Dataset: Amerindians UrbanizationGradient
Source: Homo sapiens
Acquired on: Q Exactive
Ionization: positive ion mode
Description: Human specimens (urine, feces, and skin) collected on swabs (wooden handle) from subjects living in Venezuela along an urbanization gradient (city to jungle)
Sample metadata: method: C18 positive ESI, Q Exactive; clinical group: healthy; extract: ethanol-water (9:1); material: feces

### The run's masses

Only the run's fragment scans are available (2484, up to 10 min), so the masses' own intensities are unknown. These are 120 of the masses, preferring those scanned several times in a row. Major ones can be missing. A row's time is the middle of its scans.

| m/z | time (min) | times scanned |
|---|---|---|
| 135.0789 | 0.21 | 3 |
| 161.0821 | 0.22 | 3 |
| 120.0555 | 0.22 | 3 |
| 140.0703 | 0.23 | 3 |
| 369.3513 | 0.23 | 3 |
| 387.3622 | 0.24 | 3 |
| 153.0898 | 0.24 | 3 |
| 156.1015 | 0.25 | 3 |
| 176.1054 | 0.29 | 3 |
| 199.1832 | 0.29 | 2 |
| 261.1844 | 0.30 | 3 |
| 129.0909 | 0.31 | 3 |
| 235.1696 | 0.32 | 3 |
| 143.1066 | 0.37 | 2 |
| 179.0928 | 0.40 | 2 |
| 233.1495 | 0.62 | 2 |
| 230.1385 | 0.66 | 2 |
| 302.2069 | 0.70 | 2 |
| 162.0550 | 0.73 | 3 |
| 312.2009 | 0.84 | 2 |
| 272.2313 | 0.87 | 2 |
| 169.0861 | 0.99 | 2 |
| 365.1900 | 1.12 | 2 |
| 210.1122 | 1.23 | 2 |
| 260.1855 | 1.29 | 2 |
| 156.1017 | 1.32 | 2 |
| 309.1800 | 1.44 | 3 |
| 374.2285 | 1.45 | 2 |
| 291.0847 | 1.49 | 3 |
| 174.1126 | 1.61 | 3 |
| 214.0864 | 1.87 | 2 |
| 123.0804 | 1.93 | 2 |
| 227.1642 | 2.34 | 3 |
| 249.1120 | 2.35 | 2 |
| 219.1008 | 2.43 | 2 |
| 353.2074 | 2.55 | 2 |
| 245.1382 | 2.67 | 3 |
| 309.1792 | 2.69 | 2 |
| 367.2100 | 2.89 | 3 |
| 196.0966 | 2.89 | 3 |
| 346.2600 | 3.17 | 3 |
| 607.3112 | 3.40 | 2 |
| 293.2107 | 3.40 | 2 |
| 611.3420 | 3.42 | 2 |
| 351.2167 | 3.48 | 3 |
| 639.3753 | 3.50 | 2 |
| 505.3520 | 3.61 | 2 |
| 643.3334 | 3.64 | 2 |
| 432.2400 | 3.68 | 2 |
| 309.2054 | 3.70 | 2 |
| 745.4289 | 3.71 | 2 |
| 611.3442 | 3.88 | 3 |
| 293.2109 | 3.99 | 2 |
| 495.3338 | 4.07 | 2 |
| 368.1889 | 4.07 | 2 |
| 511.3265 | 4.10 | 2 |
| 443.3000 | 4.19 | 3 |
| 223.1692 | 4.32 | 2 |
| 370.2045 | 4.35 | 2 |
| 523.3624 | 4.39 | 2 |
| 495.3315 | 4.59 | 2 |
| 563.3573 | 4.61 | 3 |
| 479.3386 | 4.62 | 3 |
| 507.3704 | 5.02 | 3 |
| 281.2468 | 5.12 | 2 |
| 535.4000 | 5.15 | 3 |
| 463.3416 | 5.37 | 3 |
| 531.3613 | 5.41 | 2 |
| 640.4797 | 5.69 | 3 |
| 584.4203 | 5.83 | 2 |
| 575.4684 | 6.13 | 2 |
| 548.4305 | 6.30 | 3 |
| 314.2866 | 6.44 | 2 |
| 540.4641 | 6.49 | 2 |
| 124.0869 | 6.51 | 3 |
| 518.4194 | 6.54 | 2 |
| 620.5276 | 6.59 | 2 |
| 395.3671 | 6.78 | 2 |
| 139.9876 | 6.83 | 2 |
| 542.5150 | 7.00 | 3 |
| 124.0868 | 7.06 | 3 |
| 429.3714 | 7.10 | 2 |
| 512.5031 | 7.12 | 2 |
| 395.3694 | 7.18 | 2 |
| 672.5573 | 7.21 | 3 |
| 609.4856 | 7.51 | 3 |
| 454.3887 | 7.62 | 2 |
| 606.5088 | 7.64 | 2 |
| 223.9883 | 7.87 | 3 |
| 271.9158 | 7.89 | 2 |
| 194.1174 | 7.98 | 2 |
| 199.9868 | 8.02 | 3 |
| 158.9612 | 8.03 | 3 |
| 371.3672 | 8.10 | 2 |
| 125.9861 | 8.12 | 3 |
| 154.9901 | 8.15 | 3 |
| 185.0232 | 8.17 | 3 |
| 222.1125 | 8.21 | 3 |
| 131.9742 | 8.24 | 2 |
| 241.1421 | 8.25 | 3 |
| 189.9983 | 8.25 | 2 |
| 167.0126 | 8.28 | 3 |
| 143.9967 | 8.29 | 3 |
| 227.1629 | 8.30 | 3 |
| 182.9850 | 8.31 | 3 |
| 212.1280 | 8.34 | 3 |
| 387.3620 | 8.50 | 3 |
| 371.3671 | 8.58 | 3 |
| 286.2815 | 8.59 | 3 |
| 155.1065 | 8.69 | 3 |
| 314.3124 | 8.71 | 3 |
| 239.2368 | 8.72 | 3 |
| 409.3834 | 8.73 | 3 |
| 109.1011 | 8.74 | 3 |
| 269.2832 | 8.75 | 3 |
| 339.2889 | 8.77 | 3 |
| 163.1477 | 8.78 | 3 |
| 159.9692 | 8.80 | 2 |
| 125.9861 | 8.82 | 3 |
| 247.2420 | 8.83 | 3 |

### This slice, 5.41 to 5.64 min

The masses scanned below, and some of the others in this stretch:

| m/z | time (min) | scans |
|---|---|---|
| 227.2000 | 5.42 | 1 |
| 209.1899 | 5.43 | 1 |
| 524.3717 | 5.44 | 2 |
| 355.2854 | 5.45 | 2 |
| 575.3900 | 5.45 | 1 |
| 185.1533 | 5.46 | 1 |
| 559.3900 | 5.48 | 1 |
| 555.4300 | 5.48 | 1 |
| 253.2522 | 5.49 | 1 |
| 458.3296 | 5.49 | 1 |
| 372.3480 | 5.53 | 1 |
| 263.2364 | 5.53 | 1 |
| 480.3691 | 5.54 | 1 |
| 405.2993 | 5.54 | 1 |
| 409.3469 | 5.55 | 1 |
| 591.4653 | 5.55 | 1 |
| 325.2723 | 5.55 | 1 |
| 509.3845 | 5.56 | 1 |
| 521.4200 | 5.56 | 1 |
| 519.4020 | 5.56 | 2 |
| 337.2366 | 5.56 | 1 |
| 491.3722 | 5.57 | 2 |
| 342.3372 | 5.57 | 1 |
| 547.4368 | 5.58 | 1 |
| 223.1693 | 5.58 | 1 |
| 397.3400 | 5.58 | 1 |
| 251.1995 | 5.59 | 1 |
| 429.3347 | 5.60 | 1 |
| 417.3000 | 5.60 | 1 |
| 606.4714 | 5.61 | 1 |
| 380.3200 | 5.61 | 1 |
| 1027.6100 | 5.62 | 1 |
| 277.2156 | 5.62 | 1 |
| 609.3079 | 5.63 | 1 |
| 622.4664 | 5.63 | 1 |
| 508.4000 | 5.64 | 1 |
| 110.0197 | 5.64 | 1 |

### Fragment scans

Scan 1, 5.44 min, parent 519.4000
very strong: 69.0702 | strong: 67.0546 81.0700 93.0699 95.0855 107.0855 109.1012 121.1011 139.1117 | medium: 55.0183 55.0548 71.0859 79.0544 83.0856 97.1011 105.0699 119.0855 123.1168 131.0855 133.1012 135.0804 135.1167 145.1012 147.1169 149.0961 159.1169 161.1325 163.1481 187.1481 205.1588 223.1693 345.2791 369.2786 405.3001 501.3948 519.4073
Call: Ion C32H55O5+, likely [M+H]+ of C32H54O5; structure open. (p = 0.74).
Peaks:
  519.4073 C32H55O5+ precursor
  501.3948 C32H53O4+ (H2O lost)
  405.3001 C25H41O4+ (C7H14O lost)
  345.2791 C23H37O2+ (C9H18O3 lost)
  223.1693 C14H23O2+
  205.1588 C14H21O+
  187.1481 C14H19+
  163.1481 C12H19+
  161.1325 C12H17+
  159.1169 C12H15+
  149.0961 C10H13O+
  147.1169 C11H15+
  145.1012 C11H13+
  139.1117 C9H15O+
  135.0804 C9H11O+
  131.0855 C10H11+
  123.1168 C9H15+
  119.0855 C9H11+
  109.1012 C8H13+
  107.0855 C8H11+
  105.0699 C8H9+
  97.1011 C7H13+
  95.0855 C7H11+
  93.0699 C7H9+
  83.0856 C6H11+
  81.0700 C6H9+
  79.0544 C6H7+
  71.0859 C5H11+
  69.0702 C5H9+
  67.0546 C5H7+
  55.0548 C4H7+
  55.0183 C3H3O+

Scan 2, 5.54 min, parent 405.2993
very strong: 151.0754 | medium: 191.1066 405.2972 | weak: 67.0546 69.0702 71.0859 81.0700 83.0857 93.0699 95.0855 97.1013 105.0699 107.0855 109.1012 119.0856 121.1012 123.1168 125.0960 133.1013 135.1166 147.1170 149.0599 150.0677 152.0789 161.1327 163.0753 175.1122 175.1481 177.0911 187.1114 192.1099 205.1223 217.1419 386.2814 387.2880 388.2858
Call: The ion is C25H41O4+. (p = 1.00).
Peaks:
  405.2972 C25H41O4+ precursor
  387.2880 C25H39O3+ (H2O lost)
  205.1223 C13H17O2+
  191.1066 C12H15O2+
  177.0911 C11H13O2+
  151.0754 C9H11O2+
  109.1012 C8H13+
  107.0855 C8H11+
  95.0855 C7H11+
  81.0700 C6H9+
  69.0702 C5H9+

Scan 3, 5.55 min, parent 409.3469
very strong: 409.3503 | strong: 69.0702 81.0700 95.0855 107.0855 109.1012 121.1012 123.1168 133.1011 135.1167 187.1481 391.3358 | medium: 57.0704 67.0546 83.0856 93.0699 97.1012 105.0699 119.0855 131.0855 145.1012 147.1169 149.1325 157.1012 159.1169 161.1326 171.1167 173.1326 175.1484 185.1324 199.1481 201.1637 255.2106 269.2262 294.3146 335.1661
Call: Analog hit: Protopanaxadiol | CC(C)=CCCC(C)(O)C1CCC2(C)C1C(O)CC1C3(C)CCC(O)C(C)(C)C3CCC12C | [M+H-2H2O]+ | delta -16.0313 | -CH4. Ion formula C29H45O+. The link is tentative.
Peaks:
  409.3503 C29H45O+ precursor
  391.3358 C29H43+ (H2O lost)
  269.2262 C20H29+ (C9H16O lost)
  255.2106 C19H27+ (C10H18O lost)
  201.1637 C15H21+
  199.1481 C15H19+
  187.1481 C14H19+
  185.1324 C14H17+
  175.1484 C13H19+
  173.1326 C13H17+
  171.1167 C13H15+
  161.1326 C12H17+
  159.1169 C12H15+
  157.1012 C12H13+
  149.1325 C11H17+
  147.1169 C11H15+
  145.1012 C11H13+
  131.0855 C10H11+
  123.1168 C9H15+
  119.0855 C9H11+
  109.1012 C8H13+
  107.0855 C8H11+
  105.0699 C8H9+
  97.1012 C7H13+
  95.0855 C7H11+
  93.0699 C7H9+
  83.0856 C6H11+
  81.0700 C6H9+
  69.0702 C5H9+
  67.0546 C5H7+

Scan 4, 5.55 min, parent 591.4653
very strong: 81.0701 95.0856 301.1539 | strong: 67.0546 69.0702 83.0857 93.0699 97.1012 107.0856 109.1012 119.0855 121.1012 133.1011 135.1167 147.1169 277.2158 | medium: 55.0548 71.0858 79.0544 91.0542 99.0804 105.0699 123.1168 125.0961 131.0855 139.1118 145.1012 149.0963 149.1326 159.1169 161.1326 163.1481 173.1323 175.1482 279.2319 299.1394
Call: Fragments with one fitting formula: 173.1323 C13H17+, 163.1481 C12H19+, 161.1326 C12H17+, 159.1169 C12H15+, 149.1326 C11H17+, 147.1169 C11H15+, 145.1012 C11H13+, 131.0855 C10H11+, 123.1168 C9H15+, 119.0855 C9H11+, 109.1012 C8H13+, 107.0856 C8H11+, 105.0699 C8H9+, 97.1012 C7H13+, 95.0856 C7H11+, 93.0699 C7H9+, 91.0542 C7H7+, 83.0857 C6H11+, 81.0701 C6H9+, 79.0544 C6H7+, 71.0858 C5H11+, 69.0702 C5H9+, 67.0546 C5H7+, 55.0548 C4H7+. No formula scored well. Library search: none.

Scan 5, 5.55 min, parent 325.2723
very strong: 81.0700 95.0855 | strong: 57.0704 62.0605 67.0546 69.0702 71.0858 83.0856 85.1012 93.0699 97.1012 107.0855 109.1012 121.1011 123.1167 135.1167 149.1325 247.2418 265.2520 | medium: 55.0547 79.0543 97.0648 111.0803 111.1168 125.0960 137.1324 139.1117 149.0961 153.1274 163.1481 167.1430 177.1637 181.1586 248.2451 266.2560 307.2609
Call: Tentative composition C20H37O3+. A better scan would help confirm this. (p = 0.88).
Peaks:
  307.2609 C20H35O2+ (H2O lost)
  265.2520 C18H33O+ (C2H4O2 lost)
  247.2418 C18H31+ (C2H6O3 lost)
  181.1586 C12H21O+ (C8H16O2 lost)
  177.1637 C13H21+ (C7H16O3 lost)
  167.1430 C11H19O+ (C9H18O2 lost)
  163.1481 C12H19+ (C8H18O3 lost)
  153.1274 C10H17O+ (C10H20O2 lost)
  149.1325 C11H17+ (C9H20O3 lost)
  149.0961 C10H13O+
  139.1117 C9H15O+ (C11H22O2 lost)
  137.1324 C10H17+ (C10H20O3 lost)
  125.0960 C8H13O+
  123.1167 C9H15+
  111.1168 C8H15+
  111.0803 C7H11O+
  109.1012 C8H13+
  107.0855 C8H11+
  97.1012 C7H13+
  97.0648 C6H9O+
  95.0855 C7H11+
  93.0699 C7H9+
  85.1012 C6H13+
  83.0856 C6H11+
  81.0700 C6H9+
  79.0543 C6H7+
  71.0858 C5H11+
  69.0702 C5H9+
  67.0546 C5H7+
  57.0704 C4H9+
  55.0547 C4H7+

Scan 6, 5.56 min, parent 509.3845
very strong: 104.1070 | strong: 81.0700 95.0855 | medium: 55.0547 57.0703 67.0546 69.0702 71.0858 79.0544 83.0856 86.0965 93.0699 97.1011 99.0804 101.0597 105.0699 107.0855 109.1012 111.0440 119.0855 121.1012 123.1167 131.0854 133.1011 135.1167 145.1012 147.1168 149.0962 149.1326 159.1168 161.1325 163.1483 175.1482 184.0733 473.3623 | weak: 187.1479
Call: Neutral losses: 2 H2O to 473.3623. Fragments with one fitting formula: 163.1483 C12H19+, 161.1325 C12H17+, 159.1168 C12H15+, 149.1326 C11H17+, 147.1168 C11H15+, 145.1012 C11H13+, 131.0854 C10H11+, 123.1167 C9H15+, 119.0855 C9H11+, 109.1012 C8H13+, 107.0855 C8H11+, 105.0699 C8H9+, 104.1070 C5H14NO+, 97.1011 C7H13+, 95.0855 C7H11+, 93.0699 C7H9+, 86.0965 C5H12N+, 83.0856 C6H11+, 81.0700 C6H9+, 79.0544 C6H7+, 71.0858 C5H11+, 69.0702 C5H9+, 67.0546 C5H7+, 57.0703 C4H9+, 55.0547 C4H7+. No formula scored well. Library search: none.

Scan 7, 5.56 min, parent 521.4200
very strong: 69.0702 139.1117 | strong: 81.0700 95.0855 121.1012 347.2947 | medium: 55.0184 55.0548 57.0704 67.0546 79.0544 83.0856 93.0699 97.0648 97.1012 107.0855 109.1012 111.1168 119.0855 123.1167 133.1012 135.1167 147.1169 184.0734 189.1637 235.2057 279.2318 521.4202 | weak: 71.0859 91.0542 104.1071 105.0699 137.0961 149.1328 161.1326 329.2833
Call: Ion C32H57O5+, likely [M+H]+ of C32H56O5; structure open. (p = 0.71).
Peaks:
  521.4202 C32H57O5+ precursor
  347.2947 C23H39O2+ (C9H18O3 lost)
  329.2833 C23H37O+ (C9H20O4 lost)
  279.2318 C18H31O2+
  235.2057 C16H27O+
  189.1637 C14H21+
  161.1326 C12H17+
  149.1328 C11H17+
  147.1169 C11H15+
  139.1117 C9H15O+
  137.0961 C9H13O+
  123.1167 C9H15+
  119.0855 C9H11+
  111.1168 C8H15+
  109.1012 C8H13+
  107.0855 C8H11+
  105.0699 C8H9+
  97.1012 C7H13+
  97.0648 C6H9O+
  95.0855 C7H11+
  93.0699 C7H9+
  91.0542 C7H7+
  83.0856 C6H11+
  81.0700 C6H9+
  79.0544 C6H7+
  71.0859 C5H11+
  69.0702 C5H9+
  67.0546 C5H7+
  57.0704 C4H9+
  55.0548 C4H7+
  55.0184 C3H3O+

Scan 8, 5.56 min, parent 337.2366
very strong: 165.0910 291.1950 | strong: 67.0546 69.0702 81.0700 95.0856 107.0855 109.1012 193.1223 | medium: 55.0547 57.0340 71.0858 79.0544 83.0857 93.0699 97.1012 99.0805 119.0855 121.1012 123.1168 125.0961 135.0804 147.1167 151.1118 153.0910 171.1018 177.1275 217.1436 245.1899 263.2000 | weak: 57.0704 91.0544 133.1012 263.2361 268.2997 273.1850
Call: Ion C20H33O4+, likely [M+H]+ of C20H32O4; structure open. (p = 0.79).
Peaks:
  291.1950 C18H27O3+ (C2H6O lost)
  273.1850 C18H25O2+
  263.2361 C18H31O+ (C2H2O3 lost)
  263.2000 C17H27O2+ (C3H6O2 lost)
  245.1899 C17H25O+ (C3H8O3 lost)
  217.1436 C11H21O4+ (C9H12 lost)
  193.1223 C12H17O2+ (C8H16O2 lost)
  177.1275 C12H17O+ (C8H16O3 lost)
  171.1018 C9H15O3+ (C11H18O lost)
  165.0910 C10H13O2+ (C10H20O2 lost)
  153.0910 C9H13O2+ (C11H20O2 lost)
  151.1118 C10H15O+ (C10H18O3 lost)
  147.1167 C11H15+ (C9H18O4 lost)
  135.0804 C9H11O+
  125.0961 C8H13O+
  123.1168 C9H15+
  119.0855 C9H11+
  109.1012 C8H13+
  107.0855 C8H11+
  99.0805 C6H11O+
  97.1012 C7H13+
  95.0856 C7H11+
  93.0699 C7H9+
  91.0544 C7H7+
  83.0857 C6H11+
  81.0700 C6H9+
  79.0544 C6H7+
  71.0858 C5H11+
  69.0702 C5H9+
  67.0546 C5H7+
  57.0704 C4H9+
  57.0340 C3H5O+
  55.0547 C4H7+

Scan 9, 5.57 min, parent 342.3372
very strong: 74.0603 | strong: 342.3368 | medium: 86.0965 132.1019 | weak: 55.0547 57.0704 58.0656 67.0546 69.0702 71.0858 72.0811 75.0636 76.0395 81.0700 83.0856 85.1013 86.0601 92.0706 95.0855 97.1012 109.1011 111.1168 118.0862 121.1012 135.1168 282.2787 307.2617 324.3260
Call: Ion C21H44NO2+, likely [M+H]+ of C21H43NO2; structure open. (p = 0.83).
Peaks:
  342.3368 C21H44NO2+ precursor
  282.2787 C18H36NO+ (C3H8O lost)
  132.1019 C6H14NO2+
  118.0862 C5H12NO2+
  97.1012 C7H13+
  95.0855 C7H11+
  86.0965 C5H12N+
  83.0856 C6H11+
  76.0395 C2H6NO2+
  74.0603 C3H8NO+
  72.0811 C4H10N+
  69.0702 C5H9+
  57.0704 C4H9+

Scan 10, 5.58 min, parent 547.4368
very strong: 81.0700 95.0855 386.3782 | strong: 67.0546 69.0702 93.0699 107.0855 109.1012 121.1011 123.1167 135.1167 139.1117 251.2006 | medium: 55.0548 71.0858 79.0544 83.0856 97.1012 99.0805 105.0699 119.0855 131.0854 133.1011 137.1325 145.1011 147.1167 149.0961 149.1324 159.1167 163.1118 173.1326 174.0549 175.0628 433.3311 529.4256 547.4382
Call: The ion is C34H59O5+. (p = 0.96).
Peaks:
  547.4382 C34H59O5+ precursor
  529.4256 C34H57O4+ (H2O lost)
  433.3311 C27H45O4+ (C7H14O lost)
  251.2006 C16H27O2+
  173.1326 C13H17+
  163.1118 C11H15O+
  159.1167 C12H15+
  149.1324 C11H17+
  149.0961 C10H13O+
  147.1167 C11H15+
  145.1011 C11H13+
  139.1117 C9H15O+
  137.1325 C10H17+
  131.0854 C10H11+
  123.1167 C9H15+
  119.0855 C9H11+
  109.1012 C8H13+
  107.0855 C8H11+
  105.0699 C8H9+
  99.0805 C6H11O+
  97.1012 C7H13+
  95.0855 C7H11+
  93.0699 C7H9+
  83.0856 C6H11+
  81.0700 C6H9+
  79.0544 C6H7+
  71.0858 C5H11+
  69.0702 C5H9+
  67.0546 C5H7+
  55.0548 C4H7+

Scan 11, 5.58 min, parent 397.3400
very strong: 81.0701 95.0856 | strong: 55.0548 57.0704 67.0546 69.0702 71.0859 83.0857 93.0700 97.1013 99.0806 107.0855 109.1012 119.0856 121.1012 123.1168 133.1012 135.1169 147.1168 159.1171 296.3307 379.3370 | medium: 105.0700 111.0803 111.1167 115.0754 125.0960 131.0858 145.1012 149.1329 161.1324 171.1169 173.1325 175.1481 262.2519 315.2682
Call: Fragments with one fitting formula: 173.1325 C13H17+, 171.1169 C13H15+, 161.1324 C12H17+, 159.1171 C12H15+, 149.1329 C11H17+, 147.1168 C11H15+, 145.1012 C11H13+, 131.0858 C10H11+, 123.1168 C9H15+, 119.0856 C9H11+, 111.1167 C8H15+, 109.1012 C8H13+, 107.0855 C8H11+, 105.0700 C8H9+, 97.1013 C7H13+, 95.0856 C7H11+, 93.0700 C7H9+, 83.0857 C6H11+, 81.0701 C6H9+, 71.0859 C5H11+, 69.0702 C5H9+, 67.0546 C5H7+, 57.0704 C4H9+, 55.0548 C4H7+. Candidate ion formulas, none certain: C23H45N2O3+ 0.31. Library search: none.

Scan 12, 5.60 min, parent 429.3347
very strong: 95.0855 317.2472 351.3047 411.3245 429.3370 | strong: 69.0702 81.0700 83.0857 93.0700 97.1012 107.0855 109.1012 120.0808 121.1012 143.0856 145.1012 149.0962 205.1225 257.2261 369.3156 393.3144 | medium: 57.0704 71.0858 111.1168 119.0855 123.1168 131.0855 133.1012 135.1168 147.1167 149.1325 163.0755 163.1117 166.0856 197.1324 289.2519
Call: Precursor ion composition C28H45O3+; no structure assigned.
Peaks:
  429.3370 C28H45O3+ precursor
  411.3245 C28H43O2+ (H2O lost)
  393.3144 C28H41O+ (2 H2O lost)
  369.3156 C26H41O+ (C2H4O2 lost)
  351.3047 C26H39+ (C2H6O3 lost)
  317.2472 C21H33O2+ (C7H12O lost)
  289.2519 C20H33O+ (C8H12O2 lost)
  257.2261 C19H29+ (C9H16O3 lost)
  205.1225 C13H17O2+
  197.1324 C15H17+
  163.1117 C11H15O+
  163.0755 C10H11O2+
  149.1325 C11H17+
  149.0962 C10H13O+
  147.1167 C11H15+
  145.1012 C11H13+
  143.0856 C11H11+
  131.0855 C10H11+
  123.1168 C9H15+
  119.0855 C9H11+
  111.1168 C8H15+
  109.1012 C8H13+
  107.0855 C8H11+
  97.1012 C7H13+
  95.0855 C7H11+
  93.0700 C7H9+
  83.0857 C6H11+
  81.0700 C6H9+
  71.0858 C5H11+
  69.0702 C5H9+
  57.0704 C4H9+

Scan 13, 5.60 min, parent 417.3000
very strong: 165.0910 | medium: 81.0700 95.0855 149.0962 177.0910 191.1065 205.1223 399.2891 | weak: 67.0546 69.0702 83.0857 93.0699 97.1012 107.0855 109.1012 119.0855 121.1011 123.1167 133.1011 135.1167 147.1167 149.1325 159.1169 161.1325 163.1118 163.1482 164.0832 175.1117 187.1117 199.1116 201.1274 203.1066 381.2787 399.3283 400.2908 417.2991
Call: The ion is C26H41O4+. (p = 0.99).
Peaks:
  417.2991 C26H41O4+ precursor
  399.2891 C26H39O3+ (H2O lost)
  205.1223 C13H17O2+
  203.1066 C13H15O2+
  199.1116 C14H15O+
  191.1065 C12H15O2+
  177.0910 C11H13O2+
  175.1117 C12H15O+
  165.0910 C10H13O2+
  163.1482 C12H19+
  163.1118 C11H15O+
  161.1325 C12H17+
  149.1325 C11H17+
  149.0962 C10H13O+
  147.1167 C11H15+
  123.1167 C9H15+
  119.0855 C9H11+
  109.1012 C8H13+
  107.0855 C8H11+
  97.1012 C7H13+
  95.0855 C7H11+
  93.0699 C7H9+
  83.0857 C6H11+
  81.0700 C6H9+
  69.0702 C5H9+

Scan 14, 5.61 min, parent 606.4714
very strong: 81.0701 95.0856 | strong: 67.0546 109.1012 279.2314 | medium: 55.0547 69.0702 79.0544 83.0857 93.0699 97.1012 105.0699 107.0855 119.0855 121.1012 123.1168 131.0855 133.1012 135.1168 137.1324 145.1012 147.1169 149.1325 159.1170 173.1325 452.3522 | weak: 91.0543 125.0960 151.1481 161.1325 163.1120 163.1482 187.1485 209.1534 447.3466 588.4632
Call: A weak lead: FA 18:3;O, C18H30O3, [2M+NH4]+. This ion alone may not settle the call. (p = 0.56).
Peaks:
  588.4632 C36H62NO5+ (H2O lost)
  452.3522 C27H48O5+•
  447.3466 C28H47O4+ (C8H17NO2 lost)
  279.2314 C18H31O2+
  209.1534 C13H21O2+
  187.1485 C14H19+
  173.1325 C13H17+
  163.1482 C12H19+
  163.1120 C11H15O+
  161.1325 C12H17+
  159.1170 C12H15+
  151.1481 C11H19+
  149.1325 C11H17+
  147.1169 C11H15+
  145.1012 C11H13+
  137.1324 C10H17+
  131.0855 C10H11+
  125.0960 C8H13O+
  123.1168 C9H15+
  119.0855 C9H11+
  109.1012 C8H13+
  107.0855 C8H11+
  105.0699 C8H9+
  97.1012 C7H13+
  95.0856 C7H11+
  93.0699 C7H9+
  91.0543 C7H7+
  83.0857 C6H11+
  81.0701 C6H9+
  79.0544 C6H7+
  69.0702 C5H9+
  67.0546 C5H7+
  55.0547 C4H7+

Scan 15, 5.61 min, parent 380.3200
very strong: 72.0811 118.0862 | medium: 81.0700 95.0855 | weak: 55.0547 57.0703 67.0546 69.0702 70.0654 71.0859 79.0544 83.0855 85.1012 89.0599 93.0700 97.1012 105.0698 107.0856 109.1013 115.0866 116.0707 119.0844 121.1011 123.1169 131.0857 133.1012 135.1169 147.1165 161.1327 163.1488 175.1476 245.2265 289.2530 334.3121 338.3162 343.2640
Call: Fragments with one fitting formula: 118.0862 C5H12NO2+, 115.0866 C5H11N2O+, 109.1013 C8H13+, 95.0855 C7H11+, 81.0700 C6H9+, 72.0811 C4H10N+, 70.0654 C4H8N+, 67.0546 C5H7+, 55.0547 C4H7+. No formula scored well. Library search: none.

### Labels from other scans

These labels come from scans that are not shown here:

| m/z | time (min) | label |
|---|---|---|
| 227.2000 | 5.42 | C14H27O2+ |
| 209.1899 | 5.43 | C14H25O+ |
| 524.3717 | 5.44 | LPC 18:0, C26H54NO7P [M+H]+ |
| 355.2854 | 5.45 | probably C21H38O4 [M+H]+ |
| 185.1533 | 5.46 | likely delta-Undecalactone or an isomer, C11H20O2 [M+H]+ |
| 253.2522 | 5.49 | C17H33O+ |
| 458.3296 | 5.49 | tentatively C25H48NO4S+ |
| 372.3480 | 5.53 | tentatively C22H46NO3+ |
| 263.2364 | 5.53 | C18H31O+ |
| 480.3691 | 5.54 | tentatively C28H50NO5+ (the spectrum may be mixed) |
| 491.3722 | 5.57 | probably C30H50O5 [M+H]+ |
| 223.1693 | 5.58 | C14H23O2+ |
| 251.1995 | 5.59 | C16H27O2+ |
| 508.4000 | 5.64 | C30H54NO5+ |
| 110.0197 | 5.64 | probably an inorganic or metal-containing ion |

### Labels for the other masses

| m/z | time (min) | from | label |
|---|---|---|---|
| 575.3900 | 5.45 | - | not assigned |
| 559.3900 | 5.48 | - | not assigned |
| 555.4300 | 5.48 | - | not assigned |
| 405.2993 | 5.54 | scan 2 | C25H41O4+ |
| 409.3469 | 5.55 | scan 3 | C29H45O+ |
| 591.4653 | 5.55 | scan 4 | not assigned |
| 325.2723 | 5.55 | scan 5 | tentatively C20H37O3+ |
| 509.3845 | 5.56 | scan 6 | not assigned |
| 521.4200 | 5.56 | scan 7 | probably C32H56O5 [M+H]+ |
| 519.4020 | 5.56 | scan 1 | probably C32H54O5 [M+H]+ |
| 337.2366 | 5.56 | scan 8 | probably C20H32O4 [M+H]+ |
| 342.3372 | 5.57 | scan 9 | probably C21H43NO2 [M+H]+ |
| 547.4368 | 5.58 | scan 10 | C34H59O5+ |
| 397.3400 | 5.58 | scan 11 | not assigned |
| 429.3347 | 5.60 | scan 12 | C28H45O3+ |
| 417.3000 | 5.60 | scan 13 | C26H41O4+ |
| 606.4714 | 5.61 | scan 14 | tentatively FA 18:3;O, C18H30O3 [2M+NH4]+ |
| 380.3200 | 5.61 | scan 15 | not assigned |
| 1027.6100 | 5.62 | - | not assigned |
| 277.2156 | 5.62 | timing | probably [M+H-H2O]+ of the molecule that gives 606.4714 (tentatively FA 18:3;O) |
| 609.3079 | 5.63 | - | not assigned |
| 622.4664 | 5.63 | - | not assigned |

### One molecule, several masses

- At 5.61 min, 2 masses probably come from one molecule, tentatively FA 18:3;O (C18H30O3): 606.4714 [2M+NH4]+ and 277.2156 [M+H-H2O]+.